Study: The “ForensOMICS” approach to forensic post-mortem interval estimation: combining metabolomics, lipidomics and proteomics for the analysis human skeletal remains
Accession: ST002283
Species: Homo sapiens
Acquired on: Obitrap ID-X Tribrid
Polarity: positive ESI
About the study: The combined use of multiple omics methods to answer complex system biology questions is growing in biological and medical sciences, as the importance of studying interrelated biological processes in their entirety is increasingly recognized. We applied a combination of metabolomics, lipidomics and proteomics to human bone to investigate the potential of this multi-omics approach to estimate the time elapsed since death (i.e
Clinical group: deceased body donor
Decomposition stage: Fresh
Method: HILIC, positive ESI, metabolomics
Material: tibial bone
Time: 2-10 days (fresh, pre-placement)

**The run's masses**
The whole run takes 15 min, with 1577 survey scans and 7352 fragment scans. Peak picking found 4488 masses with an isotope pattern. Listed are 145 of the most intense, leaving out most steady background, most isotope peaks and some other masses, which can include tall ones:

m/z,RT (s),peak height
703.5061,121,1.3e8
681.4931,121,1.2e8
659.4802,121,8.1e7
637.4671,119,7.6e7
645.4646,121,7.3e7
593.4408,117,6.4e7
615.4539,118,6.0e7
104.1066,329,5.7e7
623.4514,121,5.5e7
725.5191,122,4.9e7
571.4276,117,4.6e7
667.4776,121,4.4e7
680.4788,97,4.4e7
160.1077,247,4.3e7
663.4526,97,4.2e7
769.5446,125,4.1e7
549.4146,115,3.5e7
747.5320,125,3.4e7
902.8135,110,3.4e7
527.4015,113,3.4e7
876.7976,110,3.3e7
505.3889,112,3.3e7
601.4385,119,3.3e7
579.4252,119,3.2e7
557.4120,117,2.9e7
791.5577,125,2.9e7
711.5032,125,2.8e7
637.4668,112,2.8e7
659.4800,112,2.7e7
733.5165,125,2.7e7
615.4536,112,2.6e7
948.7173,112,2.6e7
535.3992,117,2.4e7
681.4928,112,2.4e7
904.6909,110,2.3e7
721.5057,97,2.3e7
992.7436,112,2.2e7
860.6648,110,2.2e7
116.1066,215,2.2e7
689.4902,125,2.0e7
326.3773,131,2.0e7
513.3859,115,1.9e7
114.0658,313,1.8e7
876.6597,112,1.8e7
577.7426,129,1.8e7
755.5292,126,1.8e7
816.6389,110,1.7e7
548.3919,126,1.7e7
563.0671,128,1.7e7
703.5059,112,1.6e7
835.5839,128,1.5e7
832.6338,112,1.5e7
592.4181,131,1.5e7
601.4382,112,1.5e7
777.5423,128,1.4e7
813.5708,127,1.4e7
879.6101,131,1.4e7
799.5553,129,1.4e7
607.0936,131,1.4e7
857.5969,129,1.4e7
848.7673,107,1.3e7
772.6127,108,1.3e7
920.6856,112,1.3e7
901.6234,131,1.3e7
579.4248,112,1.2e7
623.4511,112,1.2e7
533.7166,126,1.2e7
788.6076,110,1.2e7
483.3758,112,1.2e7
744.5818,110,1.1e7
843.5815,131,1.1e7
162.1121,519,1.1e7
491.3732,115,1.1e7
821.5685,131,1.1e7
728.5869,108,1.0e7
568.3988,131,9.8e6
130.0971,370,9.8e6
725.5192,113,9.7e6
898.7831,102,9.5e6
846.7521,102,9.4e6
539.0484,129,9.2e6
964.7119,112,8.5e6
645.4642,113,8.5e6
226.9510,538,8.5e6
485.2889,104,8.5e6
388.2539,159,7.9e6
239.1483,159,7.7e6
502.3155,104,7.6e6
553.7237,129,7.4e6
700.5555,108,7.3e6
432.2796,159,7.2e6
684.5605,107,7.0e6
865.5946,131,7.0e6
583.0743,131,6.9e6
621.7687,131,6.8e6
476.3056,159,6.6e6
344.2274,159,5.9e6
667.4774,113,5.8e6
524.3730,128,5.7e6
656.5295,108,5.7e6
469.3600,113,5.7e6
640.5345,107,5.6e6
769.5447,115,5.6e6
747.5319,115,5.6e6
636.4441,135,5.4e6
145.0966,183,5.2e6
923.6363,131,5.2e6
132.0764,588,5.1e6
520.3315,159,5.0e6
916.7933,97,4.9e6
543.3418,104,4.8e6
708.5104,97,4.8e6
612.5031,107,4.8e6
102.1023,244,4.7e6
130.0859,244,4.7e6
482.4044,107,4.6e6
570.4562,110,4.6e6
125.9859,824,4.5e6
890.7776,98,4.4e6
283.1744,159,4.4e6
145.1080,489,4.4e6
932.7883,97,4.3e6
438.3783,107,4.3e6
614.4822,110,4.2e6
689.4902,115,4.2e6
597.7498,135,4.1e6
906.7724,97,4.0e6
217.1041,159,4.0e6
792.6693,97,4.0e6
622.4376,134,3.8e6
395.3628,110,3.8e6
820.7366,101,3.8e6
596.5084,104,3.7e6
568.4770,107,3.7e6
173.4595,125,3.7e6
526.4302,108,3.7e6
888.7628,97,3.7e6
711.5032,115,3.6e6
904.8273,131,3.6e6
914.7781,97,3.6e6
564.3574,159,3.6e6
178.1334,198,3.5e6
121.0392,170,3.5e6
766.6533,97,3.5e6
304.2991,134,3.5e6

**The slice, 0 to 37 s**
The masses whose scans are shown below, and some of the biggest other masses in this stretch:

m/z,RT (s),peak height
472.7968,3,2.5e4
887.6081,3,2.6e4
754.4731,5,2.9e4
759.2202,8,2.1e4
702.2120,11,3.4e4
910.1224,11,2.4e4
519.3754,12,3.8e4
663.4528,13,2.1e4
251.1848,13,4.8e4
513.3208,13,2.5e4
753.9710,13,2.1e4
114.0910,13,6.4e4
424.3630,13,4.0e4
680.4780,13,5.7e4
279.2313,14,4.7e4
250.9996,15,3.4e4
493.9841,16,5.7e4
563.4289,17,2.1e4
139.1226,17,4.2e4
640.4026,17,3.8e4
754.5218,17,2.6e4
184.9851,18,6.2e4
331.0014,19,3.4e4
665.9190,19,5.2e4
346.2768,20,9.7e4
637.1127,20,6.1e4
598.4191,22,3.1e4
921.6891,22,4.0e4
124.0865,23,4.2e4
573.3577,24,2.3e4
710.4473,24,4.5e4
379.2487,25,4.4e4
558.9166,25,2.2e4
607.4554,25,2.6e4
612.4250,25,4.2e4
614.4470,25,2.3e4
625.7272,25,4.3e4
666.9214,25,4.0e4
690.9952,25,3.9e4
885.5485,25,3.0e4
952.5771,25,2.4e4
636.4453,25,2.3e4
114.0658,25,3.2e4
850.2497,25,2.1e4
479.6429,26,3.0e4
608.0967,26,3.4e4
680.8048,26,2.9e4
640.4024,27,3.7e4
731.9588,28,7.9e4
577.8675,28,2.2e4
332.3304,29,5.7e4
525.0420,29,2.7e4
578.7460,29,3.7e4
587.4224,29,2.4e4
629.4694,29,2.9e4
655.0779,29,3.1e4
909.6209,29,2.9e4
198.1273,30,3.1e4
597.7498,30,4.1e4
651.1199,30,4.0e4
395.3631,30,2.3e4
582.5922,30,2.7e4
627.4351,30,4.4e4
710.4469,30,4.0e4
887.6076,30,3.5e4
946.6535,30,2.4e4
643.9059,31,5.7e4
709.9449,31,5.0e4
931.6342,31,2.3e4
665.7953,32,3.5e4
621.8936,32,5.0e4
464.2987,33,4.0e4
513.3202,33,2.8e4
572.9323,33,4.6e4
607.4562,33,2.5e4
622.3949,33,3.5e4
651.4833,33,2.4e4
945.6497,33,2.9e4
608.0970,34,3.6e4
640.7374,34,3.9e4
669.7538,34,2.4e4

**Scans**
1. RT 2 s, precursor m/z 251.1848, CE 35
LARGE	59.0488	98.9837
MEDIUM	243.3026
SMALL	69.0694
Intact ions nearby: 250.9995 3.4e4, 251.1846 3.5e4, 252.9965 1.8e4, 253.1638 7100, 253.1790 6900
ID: Composition C12H27O5+; not identified further. This scan alone may not settle the call. Some main peaks are unassigned, so the spectrum may be mixed.

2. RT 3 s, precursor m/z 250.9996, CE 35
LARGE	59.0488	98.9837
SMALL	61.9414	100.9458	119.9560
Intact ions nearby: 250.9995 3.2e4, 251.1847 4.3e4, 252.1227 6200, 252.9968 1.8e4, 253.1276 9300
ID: Tentatively Bis-(1-chloro-2-propyl) phosphate, CC(CCl)OP(=O)(O)OC(C)CCl (C6H13Cl2O4P, [M+H]+). (p = 0.69) The spectrum may be mixed.
Possible structures for C6H13Cl2O4P [M+H]+ (probability):
- Bis-(1-chloro-2-propyl) phosphate, CC(CCl)OP(=O)(O)OC(C)CCl (0.69)
- other (0.31)
Peak formulas, by exact mass:
- m/z 59.0488 C3H7O+

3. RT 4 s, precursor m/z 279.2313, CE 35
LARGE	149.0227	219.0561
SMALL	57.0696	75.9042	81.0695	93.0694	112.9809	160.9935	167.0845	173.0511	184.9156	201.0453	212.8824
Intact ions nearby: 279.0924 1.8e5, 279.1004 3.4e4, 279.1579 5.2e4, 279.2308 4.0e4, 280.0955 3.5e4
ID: Composition C18H31O2+; not identified further. Another ion of the same compound would help confirm this. Some main peaks are unassigned, so the spectrum may be mixed. The spectrum may be mixed.

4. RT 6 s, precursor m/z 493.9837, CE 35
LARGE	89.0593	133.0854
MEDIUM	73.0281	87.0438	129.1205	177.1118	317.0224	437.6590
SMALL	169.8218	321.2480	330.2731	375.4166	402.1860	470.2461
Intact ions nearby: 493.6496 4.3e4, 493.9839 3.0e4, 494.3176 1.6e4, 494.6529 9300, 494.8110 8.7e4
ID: Formula: undetermined. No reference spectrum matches. The spectrum may be mixed.

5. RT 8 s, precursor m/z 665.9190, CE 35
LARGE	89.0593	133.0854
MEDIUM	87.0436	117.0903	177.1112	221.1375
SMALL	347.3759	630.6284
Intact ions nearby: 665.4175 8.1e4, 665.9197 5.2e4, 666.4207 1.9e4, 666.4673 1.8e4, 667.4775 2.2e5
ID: Formula: undetermined. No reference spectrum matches. The spectrum may be mixed.

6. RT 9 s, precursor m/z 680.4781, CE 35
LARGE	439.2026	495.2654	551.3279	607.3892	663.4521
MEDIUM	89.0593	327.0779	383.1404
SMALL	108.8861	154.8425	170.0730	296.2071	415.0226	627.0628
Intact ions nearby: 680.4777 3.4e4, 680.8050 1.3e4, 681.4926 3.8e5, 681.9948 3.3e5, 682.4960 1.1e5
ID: Tentatively Tris(2,4-di-tert-butylphenyl)phosphate, CC(C)(C)c1ccc(OP(=O)(Oc2ccc(C(C)(C)C)cc2C(C)(C)C)Oc2ccc(C(C)(C)C)cc2C(C)(C)C)c(C(C)(C)C)c1 (C42H63O4P, [M+NH4]+). (p = 0.51). Likely class: Organic phosphoric acids and derivatives.
Possible structures for C42H63O4P [M+NH4]+ (probability):
- Tris(2,4-di-tert-butylphenyl)phosphate, CC(C)(C)c1ccc(OP(=O)(Oc2ccc(C(C)(C)C)cc2C(C)(C)C)Oc2ccc(C(C)(C)C)cc2C(C)(C)C)c(C(C)(C)C)c1 (0.51)
- other (0.49)
Peak formulas, by exact mass:
- m/z 383.1404 C22H24O4P+
- m/z 439.2026 C26H32O4P+
- m/z 495.2654 C30H40O4P+
- m/z 551.3279 C34H48O4P+
- m/z 607.3892 C38H56O4P+
- m/z 663.4521 C42H64O4P+

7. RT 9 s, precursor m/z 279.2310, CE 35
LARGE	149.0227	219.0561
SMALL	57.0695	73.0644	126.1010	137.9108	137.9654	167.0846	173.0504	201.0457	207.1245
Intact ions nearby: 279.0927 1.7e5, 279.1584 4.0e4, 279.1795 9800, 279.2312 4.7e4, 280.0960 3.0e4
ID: Tentative composition C18H31O2+. Another ion of the same compound would help confirm this. Some main peaks are unassigned, so the spectrum may be mixed. The spectrum may be mixed.

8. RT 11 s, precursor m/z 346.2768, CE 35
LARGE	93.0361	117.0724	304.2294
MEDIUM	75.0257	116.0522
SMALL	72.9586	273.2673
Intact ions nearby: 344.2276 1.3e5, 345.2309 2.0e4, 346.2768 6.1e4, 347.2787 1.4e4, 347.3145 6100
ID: Mass differences fit C3H6 to 304.2294. Formula candidates: C19H40NO2S+, score 0.80. The first would be C19H39NO2S as [M+H]+. Assuming C19H40NO2S+: fragments: 304.2294 C16H34NO2S+, 117.0724 C6H13S+, 116.0522 C5H10NS+, 93.0361 C3H9OS+, 75.0257 C3H7S+. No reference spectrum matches.

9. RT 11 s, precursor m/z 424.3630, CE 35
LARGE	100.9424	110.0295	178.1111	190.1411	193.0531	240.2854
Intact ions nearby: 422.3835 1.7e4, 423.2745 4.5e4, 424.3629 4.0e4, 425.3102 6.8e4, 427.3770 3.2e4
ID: Tentative composition C22H50NO6+. This scan alone may not settle the call. Some main peaks are unassigned, so the spectrum may be mixed.

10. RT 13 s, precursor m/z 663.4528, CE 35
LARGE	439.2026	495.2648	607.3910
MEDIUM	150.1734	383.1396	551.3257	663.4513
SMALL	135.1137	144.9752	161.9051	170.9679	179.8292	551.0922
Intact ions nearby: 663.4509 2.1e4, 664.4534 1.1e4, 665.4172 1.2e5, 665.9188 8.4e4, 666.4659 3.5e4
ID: Likely Tris(2,4-di-tert-butylphenyl)phosphate, CC(C)(C)c1ccc(OP(=O)(Oc2ccc(C(C)(C)C)cc2C(C)(C)C)Oc2ccc(C(C)(C)C)cc2C(C)(C)C)c(C(C)(C)C)c1 or a close isomer (C42H63O4P, [M+H]+). (p = 0.80). Likely class: Organic phosphoric acids and derivatives.
Possible structures for C42H63O4P [M+H]+ (probability):
- Tris(2,4-di-tert-butylphenyl)phosphate, CC(C)(C)c1ccc(OP(=O)(Oc2ccc(C(C)(C)C)cc2C(C)(C)C)Oc2ccc(C(C)(C)C)cc2C(C)(C)C)c(C(C)(C)C)c1 (0.34)
- other (0.66)
Peak formulas, by exact mass:
- m/z 383.1396 C22H24O4P+
- m/z 439.2026 C26H32O4P+
- m/z 495.2648 C30H40O4P+
- m/z 551.3257 C34H48O4P+
- m/z 607.3910 C38H56O4P+
- m/z 663.4513 precursor

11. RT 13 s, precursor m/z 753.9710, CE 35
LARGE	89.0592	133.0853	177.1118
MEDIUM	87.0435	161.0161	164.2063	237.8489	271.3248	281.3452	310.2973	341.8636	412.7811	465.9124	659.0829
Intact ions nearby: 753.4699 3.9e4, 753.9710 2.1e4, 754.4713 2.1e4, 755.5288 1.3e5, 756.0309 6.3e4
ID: Formula: undetermined. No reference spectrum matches. The spectrum may be mixed.

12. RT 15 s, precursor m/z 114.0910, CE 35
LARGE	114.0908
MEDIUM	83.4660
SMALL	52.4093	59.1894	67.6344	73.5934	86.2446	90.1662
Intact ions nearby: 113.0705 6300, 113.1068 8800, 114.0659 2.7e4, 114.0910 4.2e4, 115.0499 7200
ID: Composition C6H12NO+; not identified further. This scan alone may not settle the call.

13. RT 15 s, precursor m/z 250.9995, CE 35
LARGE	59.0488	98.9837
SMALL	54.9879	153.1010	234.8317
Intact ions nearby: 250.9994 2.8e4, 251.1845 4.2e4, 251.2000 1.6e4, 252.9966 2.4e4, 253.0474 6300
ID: Tentative composition C6H14Cl2O4P+. (p = 0.54) The spectrum may be mixed.
Possible structures for C6H13Cl2O4P [M+H]+ (probability):
- Bis-(1-chloro-2-propyl) phosphate, CC(CCl)OP(=O)(O)OC(C)CCl (0.24)
- other (0.76)
Peak formulas, by exact mass:
- m/z 59.0488 C3H7O+

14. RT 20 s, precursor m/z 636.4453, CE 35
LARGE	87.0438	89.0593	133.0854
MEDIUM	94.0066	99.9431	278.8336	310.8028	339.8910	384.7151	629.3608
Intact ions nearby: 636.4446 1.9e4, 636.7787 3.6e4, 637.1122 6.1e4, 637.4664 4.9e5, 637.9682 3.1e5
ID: Tentative composition C36H62NO8+. This scan alone may not settle the call. (p = 0.69) The spectrum may be mixed.
Peak formulas, by exact mass:
- m/z 87.0438 C4H7O2+

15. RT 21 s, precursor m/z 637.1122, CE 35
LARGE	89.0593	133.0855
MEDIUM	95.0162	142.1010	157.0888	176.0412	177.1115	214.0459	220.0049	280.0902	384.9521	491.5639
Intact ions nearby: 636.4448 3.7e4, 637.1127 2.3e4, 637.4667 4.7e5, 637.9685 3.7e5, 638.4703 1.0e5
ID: Formula: undetermined. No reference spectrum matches. The spectrum may be mixed.

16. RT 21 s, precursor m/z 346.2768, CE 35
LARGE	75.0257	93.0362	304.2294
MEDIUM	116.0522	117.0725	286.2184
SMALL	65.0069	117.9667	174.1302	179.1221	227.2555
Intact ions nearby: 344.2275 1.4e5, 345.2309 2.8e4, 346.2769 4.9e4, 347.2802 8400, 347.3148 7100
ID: Mass differences fit C3H6 to 304.2294. Formula candidates: C19H40NO2S+, score 0.28. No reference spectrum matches.

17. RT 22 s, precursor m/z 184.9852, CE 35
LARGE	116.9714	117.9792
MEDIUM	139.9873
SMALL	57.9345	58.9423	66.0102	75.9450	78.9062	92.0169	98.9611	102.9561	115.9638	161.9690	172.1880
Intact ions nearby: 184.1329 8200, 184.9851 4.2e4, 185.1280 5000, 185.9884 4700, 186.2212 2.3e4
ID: Likely inorganic or metal-containing ion. (p = 0.80)

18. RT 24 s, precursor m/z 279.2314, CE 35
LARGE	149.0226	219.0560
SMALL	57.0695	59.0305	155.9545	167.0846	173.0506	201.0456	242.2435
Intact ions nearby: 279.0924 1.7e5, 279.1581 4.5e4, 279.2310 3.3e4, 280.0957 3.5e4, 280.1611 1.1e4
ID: Tentative composition C18H31O2+. Another ion of the same compound would help confirm this. Some main peaks are unassigned, so the spectrum may be mixed. The spectrum may be mixed.

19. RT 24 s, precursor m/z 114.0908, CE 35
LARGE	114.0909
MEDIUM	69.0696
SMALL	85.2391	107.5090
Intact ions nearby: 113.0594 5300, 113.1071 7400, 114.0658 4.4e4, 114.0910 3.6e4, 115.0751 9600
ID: Composition C6H12NO+; not identified further. This scan alone may not settle the call. The spectrum may be mixed.

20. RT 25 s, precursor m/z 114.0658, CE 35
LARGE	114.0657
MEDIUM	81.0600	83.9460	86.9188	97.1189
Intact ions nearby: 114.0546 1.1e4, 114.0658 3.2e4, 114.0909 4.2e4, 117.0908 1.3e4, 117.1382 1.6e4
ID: Tentative composition C4H8N3O+. This scan alone may not settle the call. The spectrum may be mixed.

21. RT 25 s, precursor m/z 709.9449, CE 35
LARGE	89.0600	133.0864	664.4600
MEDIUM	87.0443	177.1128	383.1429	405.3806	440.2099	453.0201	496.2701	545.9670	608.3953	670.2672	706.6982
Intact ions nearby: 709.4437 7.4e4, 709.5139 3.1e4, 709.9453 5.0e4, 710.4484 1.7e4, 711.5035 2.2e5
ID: Formula: undetermined. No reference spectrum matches. The spectrum may be mixed.

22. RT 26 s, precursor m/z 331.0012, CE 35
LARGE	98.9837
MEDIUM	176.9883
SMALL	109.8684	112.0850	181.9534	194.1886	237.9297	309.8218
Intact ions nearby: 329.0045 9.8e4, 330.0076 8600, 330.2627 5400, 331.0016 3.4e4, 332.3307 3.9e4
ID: Likely inorganic or metal-containing ion. (p = 0.65)

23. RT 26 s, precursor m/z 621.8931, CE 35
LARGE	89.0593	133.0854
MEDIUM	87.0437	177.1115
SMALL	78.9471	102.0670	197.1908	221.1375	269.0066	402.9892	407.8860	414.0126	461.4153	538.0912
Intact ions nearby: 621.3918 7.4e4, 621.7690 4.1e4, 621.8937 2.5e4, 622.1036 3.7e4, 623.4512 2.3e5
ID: Formula: undetermined. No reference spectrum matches. The spectrum may be mixed.

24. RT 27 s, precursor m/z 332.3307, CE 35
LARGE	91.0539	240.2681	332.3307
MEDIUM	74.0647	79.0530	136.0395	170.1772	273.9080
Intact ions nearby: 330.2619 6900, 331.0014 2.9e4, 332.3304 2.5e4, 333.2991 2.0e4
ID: [M]+ of C23H42N; a weak lead is Benzyl-dimethyl-tetradecylammonium, CCCCCCCCCCCCCC[N+](C)(C)Cc1ccccc1 or something close to it. (p = 0.62). Likely class: Benzene and substituted derivatives.
Peak formulas, by exact mass:
- m/z 79.0530 C6H7+
- m/z 91.0539 C7H7+
- m/z 240.2681 C16H34N+
- m/z 332.3307 precursor

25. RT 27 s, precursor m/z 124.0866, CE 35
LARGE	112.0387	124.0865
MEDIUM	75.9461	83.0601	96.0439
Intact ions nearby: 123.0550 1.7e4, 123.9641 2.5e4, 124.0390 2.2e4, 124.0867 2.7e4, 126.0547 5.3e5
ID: Tentative composition C6H10N3+. This spectrum alone may not be enough to confirm it. The spectrum may be mixed.

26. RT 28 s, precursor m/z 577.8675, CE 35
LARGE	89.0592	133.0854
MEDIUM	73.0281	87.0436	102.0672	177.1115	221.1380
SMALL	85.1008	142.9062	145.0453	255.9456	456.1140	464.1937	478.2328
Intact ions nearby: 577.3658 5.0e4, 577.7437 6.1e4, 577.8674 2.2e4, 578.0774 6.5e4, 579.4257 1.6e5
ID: Formula: undetermined. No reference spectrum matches. The spectrum may be mixed.

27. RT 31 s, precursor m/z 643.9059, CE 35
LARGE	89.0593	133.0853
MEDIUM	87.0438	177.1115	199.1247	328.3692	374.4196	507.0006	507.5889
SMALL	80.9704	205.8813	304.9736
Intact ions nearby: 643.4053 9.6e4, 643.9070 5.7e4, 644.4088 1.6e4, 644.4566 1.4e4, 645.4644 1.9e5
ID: Formula: undetermined. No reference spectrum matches. The spectrum may be mixed.

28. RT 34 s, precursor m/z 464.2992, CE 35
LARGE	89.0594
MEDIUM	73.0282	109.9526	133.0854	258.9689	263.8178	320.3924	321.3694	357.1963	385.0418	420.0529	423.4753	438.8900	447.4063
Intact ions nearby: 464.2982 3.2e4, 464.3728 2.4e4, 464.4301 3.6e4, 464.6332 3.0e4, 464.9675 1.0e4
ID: Tentative composition C26H42NO6+. Some main peaks are unassigned, so the spectrum may be mixed. The spectrum may be mixed.

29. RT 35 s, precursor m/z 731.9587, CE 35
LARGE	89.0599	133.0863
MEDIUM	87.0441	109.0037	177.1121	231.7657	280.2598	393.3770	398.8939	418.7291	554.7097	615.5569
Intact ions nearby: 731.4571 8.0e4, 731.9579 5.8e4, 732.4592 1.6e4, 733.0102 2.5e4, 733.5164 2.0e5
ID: Formula: undetermined. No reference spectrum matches. The spectrum may be mixed.

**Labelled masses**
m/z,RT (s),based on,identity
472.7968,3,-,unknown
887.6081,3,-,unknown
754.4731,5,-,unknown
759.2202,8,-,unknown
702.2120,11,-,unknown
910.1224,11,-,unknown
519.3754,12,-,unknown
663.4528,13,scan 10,"likely Tris(2,4-di-tert-butylphenyl)phosphate or an isomer, C42H63O4P [M+H]+, usually a lab contaminant"
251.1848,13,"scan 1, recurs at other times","probably C12H27O5+ (the spectrum may be mixed) (perhaps background, or a peak's tail)"
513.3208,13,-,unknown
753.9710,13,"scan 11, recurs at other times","unknown (perhaps background, or a peak's tail)"
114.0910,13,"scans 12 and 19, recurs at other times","probably C6H12NO+ (perhaps background, or a peak's tail)"
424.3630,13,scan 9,tentatively C22H50NO6+ (the spectrum may be mixed)
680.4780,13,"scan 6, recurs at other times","tentatively Tris(2,4-di-tert-butylphenyl)phosphate, C42H63O4P [M+NH4]+, usually a lab contaminant (perhaps background, or a peak's tail)"
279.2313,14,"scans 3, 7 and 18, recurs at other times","probably C18H31O2+ (the spectrum may be mixed) (perhaps background, or a peak's tail)"
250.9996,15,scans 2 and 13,"tentatively Bis-(1-chloro-2-propyl) phosphate, C6H13Cl2O4P [M+H]+ (the spectrum may be mixed), usually a lab contaminant"
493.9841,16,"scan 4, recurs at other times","unknown (perhaps background, or a peak's tail)"
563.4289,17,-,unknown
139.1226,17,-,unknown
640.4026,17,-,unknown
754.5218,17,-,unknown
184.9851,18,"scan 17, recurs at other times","probably an inorganic or metal-containing ion (perhaps background, or a peak's tail)"
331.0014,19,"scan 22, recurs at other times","probably an inorganic or metal-containing ion (perhaps background, or a peak's tail)"
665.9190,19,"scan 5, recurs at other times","unknown (perhaps background, or a peak's tail)"
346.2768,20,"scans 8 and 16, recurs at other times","unknown (perhaps background, or a peak's tail)"
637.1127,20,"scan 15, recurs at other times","unknown (perhaps background, or a peak's tail)"
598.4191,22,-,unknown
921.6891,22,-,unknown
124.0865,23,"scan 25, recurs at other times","tentatively C6H10N3+ (the spectrum may be mixed) (perhaps background, or a peak's tail)"
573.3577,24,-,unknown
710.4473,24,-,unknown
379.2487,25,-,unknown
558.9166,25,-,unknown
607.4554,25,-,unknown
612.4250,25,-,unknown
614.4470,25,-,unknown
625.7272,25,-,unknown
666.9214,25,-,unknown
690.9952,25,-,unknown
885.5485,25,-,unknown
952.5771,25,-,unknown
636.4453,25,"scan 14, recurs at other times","tentatively C36H62NO8+ (the spectrum may be mixed) (perhaps background, or a peak's tail)"
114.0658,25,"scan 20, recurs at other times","tentatively C4H8N3O+ (the spectrum may be mixed) (perhaps background, or a peak's tail)"
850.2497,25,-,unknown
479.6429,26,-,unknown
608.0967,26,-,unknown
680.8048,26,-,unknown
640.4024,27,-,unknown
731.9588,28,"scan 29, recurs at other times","unknown (perhaps background, or a peak's tail)"
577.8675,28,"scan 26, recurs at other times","unknown (perhaps background, or a peak's tail)"
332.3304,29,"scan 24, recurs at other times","tentatively Benzyl-dimethyl-tetradecylammonium or an isomer, C23H42N [M]+, usually a lab contaminant (perhaps background, or a peak's tail)"
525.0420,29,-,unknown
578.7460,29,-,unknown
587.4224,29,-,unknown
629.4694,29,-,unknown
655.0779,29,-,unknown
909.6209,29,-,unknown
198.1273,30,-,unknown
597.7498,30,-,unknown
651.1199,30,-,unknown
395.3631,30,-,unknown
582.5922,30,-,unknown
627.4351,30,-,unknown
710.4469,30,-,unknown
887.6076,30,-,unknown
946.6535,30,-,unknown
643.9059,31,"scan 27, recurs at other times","unknown (perhaps background, or a peak's tail)"
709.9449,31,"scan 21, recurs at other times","unknown (perhaps background, or a peak's tail)"
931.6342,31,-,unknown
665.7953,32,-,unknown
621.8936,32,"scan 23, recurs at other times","unknown (perhaps background, or a peak's tail)"
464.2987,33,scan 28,tentatively C26H42NO6+ (the spectrum may be mixed)
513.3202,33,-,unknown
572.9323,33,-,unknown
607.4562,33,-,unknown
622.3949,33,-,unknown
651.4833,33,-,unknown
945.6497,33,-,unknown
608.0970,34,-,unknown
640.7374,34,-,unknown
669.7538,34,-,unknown